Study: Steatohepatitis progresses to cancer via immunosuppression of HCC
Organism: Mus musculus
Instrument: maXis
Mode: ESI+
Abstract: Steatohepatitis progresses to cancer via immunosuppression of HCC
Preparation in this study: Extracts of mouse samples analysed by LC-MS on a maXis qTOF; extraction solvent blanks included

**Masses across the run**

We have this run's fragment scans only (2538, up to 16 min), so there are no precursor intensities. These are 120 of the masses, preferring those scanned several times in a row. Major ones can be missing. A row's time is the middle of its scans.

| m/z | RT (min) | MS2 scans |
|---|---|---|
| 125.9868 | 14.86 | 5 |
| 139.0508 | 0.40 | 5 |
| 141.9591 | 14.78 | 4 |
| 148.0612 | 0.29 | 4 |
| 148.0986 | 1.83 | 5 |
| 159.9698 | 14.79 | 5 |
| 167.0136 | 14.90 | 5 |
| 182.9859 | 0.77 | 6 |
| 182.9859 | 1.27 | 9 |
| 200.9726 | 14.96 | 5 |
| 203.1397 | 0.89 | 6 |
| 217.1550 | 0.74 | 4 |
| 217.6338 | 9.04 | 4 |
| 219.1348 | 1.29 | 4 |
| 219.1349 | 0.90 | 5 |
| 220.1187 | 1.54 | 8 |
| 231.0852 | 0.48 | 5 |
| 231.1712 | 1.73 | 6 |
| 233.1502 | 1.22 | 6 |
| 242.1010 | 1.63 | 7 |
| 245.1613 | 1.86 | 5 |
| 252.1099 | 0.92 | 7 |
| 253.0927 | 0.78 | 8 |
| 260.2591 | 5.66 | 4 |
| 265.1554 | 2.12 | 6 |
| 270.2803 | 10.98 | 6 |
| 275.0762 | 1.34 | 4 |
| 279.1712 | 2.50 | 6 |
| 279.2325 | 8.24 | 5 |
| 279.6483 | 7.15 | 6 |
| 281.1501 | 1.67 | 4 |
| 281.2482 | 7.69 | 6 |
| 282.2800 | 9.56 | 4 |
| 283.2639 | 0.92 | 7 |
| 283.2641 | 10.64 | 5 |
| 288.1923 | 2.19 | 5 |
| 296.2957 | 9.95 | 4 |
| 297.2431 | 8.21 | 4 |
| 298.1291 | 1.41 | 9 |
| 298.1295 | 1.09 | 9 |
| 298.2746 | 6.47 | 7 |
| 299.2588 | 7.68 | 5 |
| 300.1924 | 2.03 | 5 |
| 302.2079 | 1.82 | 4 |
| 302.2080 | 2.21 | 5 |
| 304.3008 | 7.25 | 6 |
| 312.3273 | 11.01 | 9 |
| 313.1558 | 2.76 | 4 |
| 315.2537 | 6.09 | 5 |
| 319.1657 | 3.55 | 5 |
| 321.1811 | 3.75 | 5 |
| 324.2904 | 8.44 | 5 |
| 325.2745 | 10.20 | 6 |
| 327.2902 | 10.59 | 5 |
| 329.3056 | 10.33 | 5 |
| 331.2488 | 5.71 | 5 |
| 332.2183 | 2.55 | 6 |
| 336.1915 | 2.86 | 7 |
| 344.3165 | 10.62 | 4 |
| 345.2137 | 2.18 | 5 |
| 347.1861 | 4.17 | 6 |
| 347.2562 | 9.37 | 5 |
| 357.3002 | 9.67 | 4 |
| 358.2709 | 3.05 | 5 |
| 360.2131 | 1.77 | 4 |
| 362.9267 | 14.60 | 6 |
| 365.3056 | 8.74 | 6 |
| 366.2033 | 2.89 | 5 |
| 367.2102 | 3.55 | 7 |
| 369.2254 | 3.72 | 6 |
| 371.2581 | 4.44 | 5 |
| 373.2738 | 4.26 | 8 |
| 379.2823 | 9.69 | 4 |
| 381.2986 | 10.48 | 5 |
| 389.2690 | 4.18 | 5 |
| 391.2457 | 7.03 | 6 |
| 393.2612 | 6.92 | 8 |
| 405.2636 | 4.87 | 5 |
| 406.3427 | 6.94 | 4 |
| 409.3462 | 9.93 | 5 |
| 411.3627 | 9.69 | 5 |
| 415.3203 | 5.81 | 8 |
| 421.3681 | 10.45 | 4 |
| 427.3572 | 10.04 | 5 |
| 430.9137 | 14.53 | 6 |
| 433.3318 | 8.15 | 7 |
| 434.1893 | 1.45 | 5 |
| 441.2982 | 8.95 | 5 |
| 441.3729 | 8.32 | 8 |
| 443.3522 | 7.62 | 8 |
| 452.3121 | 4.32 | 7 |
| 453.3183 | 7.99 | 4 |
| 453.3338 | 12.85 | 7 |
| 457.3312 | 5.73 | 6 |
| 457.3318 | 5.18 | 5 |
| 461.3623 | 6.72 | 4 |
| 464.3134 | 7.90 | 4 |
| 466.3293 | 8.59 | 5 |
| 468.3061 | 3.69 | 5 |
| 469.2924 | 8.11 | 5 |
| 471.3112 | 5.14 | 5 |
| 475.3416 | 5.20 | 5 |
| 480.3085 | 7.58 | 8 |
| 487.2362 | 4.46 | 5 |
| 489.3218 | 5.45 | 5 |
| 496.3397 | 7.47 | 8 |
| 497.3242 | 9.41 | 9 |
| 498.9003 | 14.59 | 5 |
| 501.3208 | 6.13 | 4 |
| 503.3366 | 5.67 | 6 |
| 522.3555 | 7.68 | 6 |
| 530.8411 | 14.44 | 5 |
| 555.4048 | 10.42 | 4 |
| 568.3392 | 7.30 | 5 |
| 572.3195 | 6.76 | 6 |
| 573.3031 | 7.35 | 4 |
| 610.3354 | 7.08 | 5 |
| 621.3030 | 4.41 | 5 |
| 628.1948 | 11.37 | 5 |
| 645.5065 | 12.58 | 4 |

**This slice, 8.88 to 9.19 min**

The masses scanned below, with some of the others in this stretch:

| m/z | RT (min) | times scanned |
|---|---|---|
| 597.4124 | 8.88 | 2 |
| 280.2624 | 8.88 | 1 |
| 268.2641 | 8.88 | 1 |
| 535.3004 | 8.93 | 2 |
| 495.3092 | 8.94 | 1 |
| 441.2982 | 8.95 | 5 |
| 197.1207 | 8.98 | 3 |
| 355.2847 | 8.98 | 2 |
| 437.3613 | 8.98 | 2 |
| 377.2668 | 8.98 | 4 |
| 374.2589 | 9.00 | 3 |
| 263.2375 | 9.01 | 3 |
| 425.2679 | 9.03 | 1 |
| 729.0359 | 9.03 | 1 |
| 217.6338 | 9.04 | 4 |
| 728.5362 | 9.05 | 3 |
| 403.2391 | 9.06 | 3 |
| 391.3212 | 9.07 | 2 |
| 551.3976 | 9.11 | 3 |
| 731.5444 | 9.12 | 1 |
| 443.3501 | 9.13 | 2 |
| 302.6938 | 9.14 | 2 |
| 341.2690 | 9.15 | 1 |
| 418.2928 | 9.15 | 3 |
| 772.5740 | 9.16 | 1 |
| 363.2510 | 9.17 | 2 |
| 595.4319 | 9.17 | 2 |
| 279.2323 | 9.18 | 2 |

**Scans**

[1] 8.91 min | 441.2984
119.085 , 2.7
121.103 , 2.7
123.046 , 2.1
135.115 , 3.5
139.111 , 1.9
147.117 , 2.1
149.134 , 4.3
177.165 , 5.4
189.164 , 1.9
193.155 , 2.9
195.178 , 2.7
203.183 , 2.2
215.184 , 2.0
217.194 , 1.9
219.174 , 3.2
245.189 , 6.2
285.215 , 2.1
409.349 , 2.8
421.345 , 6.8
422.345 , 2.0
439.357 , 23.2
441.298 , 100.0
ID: Best ion formula, uncertain: C21H46O7P+. A better scan would help confirm this.

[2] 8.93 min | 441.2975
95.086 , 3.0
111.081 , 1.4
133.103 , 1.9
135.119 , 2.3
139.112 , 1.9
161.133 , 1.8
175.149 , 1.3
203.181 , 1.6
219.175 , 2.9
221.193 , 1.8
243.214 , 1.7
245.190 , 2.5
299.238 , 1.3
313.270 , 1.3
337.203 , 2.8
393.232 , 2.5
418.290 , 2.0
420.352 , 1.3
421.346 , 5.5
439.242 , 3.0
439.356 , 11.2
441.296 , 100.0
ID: Best ion formula, uncertain: C21H46O7P+. A better scan would help confirm this.

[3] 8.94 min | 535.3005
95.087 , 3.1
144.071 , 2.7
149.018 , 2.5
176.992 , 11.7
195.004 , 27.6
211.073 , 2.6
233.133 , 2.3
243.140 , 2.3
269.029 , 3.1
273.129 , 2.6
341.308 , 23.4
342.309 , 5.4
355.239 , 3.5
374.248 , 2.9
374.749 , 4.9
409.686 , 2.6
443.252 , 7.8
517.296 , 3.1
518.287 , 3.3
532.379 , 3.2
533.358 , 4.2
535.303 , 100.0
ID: A weak lead: LPG 18:0, C24H49O9P, [M+Na]+. Estimated probability 0.58.
Annotated peaks:
95.087: C7H11+
176.992: C3H7NaO5P+
243.140: C16H19O2+
341.308: C21H41O3+ (loss of C3H8NaO6P)
355.239: C18H37NaO3P+ (loss of C6H12O6)
443.252: C21H41NaO6P+ (loss of C3H8O3)
517.296: C24H47NaO8P+ (loss of H2O)
535.303: C24H49NaO9P+ (precursor)

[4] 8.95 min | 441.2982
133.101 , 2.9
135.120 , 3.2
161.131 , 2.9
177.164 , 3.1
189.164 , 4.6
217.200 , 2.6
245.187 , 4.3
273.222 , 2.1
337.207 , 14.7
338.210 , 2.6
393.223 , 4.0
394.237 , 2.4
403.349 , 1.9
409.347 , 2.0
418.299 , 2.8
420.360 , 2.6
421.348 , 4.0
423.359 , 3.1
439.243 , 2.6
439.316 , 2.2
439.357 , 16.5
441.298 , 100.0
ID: Best ion formula, uncertain: C21H46O7P+. A better scan would help confirm this.

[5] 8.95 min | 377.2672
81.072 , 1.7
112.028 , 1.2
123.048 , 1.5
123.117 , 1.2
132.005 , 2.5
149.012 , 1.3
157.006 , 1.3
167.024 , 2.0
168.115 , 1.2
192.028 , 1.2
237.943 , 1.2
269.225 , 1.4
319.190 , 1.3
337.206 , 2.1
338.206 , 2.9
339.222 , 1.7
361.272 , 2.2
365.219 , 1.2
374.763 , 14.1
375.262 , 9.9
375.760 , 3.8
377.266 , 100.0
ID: Best ion formula, uncertain: C23H37O4+. A better scan would help confirm this.

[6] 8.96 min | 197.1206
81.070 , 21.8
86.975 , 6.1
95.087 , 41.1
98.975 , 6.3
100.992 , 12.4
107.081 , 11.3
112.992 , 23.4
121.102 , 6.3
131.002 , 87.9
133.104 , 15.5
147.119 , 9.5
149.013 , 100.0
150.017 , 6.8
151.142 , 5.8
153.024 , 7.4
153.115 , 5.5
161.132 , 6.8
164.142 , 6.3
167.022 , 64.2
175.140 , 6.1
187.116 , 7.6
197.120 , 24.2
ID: Losses from the precursor: CH2O2 + H2O to 133.104. Small ions: 121.102 C9H13+. No confident formula. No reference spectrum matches.

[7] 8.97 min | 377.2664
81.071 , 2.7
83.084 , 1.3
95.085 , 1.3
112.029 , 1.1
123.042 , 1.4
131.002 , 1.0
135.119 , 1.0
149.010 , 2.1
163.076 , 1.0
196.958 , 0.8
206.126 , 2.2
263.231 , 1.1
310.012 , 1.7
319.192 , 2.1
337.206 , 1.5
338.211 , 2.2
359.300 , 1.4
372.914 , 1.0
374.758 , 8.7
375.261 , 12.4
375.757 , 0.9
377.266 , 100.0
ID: Best ion formula, uncertain: C23H37O4+. A better scan would help confirm this.

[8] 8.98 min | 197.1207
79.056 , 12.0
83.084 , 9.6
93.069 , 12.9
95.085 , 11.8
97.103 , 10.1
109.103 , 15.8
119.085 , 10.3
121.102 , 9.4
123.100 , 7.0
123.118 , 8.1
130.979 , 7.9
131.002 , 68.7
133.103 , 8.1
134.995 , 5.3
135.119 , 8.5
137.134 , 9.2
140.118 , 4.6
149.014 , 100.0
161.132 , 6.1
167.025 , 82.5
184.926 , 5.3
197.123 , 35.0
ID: Small ions: 137.134 C10H17+, 123.118 C9H15+, 97.103 C7H13+, 79.056 C6H7+. No confident formula. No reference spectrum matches.

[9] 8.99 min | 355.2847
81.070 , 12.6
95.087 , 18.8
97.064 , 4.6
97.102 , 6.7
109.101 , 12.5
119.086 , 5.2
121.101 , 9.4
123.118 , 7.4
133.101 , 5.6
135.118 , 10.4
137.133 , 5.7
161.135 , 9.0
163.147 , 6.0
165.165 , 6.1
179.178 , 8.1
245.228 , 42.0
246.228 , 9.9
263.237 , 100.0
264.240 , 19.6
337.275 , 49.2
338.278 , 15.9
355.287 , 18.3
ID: MG 18:2, C21H38O4, [M+H]+ (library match). The chain is known only by its carbons and double bonds. (monoacylglycerol).
Annotated peaks:
81.070: C6H9+
95.087: C7H11+
97.064: C6H9O+
97.102: C7H13+
109.101: C8H13+
119.086: C9H11+
121.101: C9H13+
123.118: C9H15+
133.101: C10H13+
135.118: C10H15+
137.133: C10H17+
165.165: C12H21+ (loss of C9H18O4)
179.178: C13H23+ (loss of C8H16O4)
245.228: C18H29+
263.237: C18H31O+ (loss of C3H8O3)
337.275: C21H37O3+ (loss of H2O)
355.287: C21H39O4+ (precursor)

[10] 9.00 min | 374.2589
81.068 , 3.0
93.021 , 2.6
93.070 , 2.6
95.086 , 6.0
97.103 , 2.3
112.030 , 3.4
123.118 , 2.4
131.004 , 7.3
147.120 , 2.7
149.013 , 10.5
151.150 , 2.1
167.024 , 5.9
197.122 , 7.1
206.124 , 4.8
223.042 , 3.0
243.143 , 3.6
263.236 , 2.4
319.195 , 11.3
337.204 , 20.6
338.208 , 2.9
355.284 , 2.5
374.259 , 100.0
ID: Small ions: 151.150 C11H19+, 123.118 C9H15+, 97.103 C7H13+, 95.086 C7H11+. No confident formula. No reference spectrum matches.

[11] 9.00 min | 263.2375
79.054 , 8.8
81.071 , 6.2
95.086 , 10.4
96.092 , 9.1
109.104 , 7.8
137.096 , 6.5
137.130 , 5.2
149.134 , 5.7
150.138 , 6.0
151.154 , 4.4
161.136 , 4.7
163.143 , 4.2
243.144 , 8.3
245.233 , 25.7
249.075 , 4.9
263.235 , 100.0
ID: The ion is C18H31O+. May be an in-source fragment.

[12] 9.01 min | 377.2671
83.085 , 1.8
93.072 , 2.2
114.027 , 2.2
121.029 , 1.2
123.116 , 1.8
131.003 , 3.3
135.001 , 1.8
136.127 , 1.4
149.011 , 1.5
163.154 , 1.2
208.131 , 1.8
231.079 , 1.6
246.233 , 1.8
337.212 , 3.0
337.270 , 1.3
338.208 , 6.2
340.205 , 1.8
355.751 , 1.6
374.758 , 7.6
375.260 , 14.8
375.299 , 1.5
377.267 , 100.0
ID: Comes out with scan 9, and together they fit one molecule, C21H38O4, as [M+H]+ there and [M+Na]+ here. From this scan alone: Best ion formula, uncertain: C23H37O4+. A better scan would help confirm this.

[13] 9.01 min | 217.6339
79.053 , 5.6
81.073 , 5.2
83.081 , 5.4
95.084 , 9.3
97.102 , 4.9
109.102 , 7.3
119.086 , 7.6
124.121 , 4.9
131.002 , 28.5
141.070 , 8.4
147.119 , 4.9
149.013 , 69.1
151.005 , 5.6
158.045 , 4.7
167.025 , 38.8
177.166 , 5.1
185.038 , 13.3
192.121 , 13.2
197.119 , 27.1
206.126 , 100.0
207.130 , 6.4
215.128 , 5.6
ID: No confident formula. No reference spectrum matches.

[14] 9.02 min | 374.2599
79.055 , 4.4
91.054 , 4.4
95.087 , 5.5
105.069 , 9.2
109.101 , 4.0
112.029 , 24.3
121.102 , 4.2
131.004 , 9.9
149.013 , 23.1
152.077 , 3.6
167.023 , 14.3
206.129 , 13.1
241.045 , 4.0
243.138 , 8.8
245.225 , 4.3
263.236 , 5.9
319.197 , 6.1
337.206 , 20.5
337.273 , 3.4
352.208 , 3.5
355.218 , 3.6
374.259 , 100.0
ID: Small ions: 121.102 C9H13+, 95.087 C7H11+, 79.055 C6H7+. No confident formula. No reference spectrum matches.

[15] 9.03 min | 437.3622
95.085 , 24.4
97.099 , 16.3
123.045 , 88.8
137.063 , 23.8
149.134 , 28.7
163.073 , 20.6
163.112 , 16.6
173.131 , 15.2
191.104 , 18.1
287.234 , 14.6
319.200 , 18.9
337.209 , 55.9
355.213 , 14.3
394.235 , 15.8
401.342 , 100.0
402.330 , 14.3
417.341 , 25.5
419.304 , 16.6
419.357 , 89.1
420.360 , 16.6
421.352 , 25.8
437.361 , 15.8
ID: Best ion formula, uncertain: C27H49O4+.

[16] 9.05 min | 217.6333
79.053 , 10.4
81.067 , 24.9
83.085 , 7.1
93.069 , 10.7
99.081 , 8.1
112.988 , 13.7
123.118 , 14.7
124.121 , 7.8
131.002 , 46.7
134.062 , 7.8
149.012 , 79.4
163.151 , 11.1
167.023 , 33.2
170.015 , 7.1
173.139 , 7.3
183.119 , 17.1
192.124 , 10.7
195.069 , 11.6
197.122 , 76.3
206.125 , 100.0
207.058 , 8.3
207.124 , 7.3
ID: No confident formula. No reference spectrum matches.

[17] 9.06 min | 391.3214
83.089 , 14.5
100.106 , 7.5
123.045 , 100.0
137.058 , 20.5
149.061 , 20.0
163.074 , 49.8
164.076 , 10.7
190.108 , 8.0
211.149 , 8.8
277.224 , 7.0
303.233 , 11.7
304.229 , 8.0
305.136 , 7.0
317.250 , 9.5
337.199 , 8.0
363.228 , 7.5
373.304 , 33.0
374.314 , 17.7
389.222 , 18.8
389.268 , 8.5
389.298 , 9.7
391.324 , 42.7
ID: Best ion formula, uncertain: C25H43O3+. Estimated probability 0.61.
Annotated peaks:
123.045: C7H7O2+
149.061: C9H9O2+
163.074: C10H11O2+
211.149: C16H19+
303.233: C20H31O2+ (loss of C5H12O)
317.250: C21H33O2+ (loss of C4H10O)
391.324: C25H43O3+ (precursor)

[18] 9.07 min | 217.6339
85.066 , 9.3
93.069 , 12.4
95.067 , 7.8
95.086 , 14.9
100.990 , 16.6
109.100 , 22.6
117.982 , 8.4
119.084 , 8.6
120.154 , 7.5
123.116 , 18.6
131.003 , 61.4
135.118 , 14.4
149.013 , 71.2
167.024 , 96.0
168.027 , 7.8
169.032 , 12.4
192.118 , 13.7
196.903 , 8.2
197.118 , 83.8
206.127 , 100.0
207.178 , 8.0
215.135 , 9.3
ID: No confident formula. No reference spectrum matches.

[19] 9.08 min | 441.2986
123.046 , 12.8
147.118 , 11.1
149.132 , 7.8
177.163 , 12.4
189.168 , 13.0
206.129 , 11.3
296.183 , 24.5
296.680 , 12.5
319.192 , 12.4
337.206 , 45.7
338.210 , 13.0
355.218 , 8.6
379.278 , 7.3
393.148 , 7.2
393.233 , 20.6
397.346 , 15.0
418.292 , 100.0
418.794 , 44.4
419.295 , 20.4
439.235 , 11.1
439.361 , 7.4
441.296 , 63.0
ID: Best ion formula, uncertain: C21H46O7P+. A better scan would help confirm this. Some main peaks are unassigned, so the spectrum may be mixed.

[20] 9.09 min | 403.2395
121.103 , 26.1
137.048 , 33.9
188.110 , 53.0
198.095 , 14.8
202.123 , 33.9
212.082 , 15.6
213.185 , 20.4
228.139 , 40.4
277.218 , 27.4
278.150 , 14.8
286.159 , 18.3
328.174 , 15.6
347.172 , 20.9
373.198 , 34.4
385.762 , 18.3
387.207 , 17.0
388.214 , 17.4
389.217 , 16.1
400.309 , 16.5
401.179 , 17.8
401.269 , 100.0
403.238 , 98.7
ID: Small ions: 121.103 C9H13+. No confident formula. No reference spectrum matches.

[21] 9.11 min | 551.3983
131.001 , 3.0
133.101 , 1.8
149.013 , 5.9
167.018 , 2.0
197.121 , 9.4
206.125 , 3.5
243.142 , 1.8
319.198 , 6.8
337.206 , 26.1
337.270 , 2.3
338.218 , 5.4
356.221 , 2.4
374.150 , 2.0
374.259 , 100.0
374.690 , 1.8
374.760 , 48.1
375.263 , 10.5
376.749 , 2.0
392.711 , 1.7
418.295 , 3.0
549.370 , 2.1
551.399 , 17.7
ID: Best ion formula, uncertain: C31H56N2O4P+. This ion alone may not settle the call. Estimated probability 0.53.

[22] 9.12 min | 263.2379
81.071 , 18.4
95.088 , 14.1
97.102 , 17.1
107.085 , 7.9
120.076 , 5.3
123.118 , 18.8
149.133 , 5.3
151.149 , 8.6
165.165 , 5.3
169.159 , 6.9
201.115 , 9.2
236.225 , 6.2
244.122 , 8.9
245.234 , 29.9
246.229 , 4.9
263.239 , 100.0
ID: The ion is C18H31O+. Estimated probability 0.94.
Annotated peaks:
81.071: C6H9+ (loss of C12H22O)
97.102: C7H13+ (loss of C11H18O)
107.085: C8H11+ (loss of C10H20O)
123.118: C9H15+ (loss of C9H16O)
149.133: C11H17+ (loss of C7H14O)
151.149: C11H19+ (loss of C7H12O)
165.165: C12H21+ (loss of C6H10O)
169.159: C11H21O+ (loss of C7H10)
263.239: C18H31O+ (precursor)

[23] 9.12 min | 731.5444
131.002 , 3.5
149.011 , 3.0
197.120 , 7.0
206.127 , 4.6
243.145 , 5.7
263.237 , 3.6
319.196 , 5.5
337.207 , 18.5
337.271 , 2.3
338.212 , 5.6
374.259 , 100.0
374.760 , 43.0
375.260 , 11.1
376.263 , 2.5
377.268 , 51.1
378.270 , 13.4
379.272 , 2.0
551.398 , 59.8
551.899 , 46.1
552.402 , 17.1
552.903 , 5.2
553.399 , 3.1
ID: The ion is C42H76NaO8+. Estimated probability 0.90.

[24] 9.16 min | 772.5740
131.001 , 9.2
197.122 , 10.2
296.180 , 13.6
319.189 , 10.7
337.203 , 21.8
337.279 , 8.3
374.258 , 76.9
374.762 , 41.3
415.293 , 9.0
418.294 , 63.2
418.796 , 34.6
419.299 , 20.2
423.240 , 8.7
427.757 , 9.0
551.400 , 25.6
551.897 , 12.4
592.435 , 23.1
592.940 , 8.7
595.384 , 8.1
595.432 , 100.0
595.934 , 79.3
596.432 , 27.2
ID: Best ion formula, uncertain: C44H79NNaO8+. This ion alone may not settle the call. Estimated probability 0.78.
Annotated peaks:
551.400: C32H55O7+
595.432: C36H60NaO5+ (loss of C8H19NO3)

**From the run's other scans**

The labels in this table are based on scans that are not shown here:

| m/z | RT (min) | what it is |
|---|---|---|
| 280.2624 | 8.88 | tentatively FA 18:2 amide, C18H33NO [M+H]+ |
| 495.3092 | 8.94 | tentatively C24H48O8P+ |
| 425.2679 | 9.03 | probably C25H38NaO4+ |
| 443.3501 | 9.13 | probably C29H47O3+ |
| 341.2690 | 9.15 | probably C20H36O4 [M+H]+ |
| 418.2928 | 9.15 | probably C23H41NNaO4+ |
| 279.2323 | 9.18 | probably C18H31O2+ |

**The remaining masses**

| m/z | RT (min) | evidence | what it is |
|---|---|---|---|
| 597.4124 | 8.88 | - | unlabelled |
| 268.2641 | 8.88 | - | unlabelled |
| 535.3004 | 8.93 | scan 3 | tentatively LPG 18:0, C24H49O9P [M+Na]+ |
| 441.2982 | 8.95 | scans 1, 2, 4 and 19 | tentatively C21H46O7P+ |
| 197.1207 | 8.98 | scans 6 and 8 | unlabelled |
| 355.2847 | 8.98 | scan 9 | putatively MG 18:2, C21H38O4 [M+H]+ |
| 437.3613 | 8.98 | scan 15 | tentatively C27H49O4+ |
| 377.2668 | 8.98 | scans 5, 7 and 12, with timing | tentatively C23H37O4+, though it may just be [M+Na]+ of the molecule that gives 355.2847 (putatively MG 18:2) |
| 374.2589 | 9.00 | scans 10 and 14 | unlabelled |
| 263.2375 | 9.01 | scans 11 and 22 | probably C18H31O+ |
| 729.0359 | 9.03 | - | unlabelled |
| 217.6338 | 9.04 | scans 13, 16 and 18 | unlabelled |
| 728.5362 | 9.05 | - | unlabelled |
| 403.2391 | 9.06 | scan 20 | unlabelled |
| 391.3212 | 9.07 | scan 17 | tentatively C25H43O3+ |
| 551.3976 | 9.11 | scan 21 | tentatively C31H56N2O4P+ |
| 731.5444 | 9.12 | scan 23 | C42H76NaO8+ |
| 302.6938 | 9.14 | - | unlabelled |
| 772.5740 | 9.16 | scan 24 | tentatively C44H79NNaO8+ |
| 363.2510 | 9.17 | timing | probably [M+Na]+ of the molecule that gives 341.2690 (C20H36O4) |
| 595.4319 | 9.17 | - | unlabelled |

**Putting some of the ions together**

- At 9.15 min, 2 masses probably come from one molecule, C20H36O4: 341.2690 [M+H]+ and 363.2510 [M+Na]+.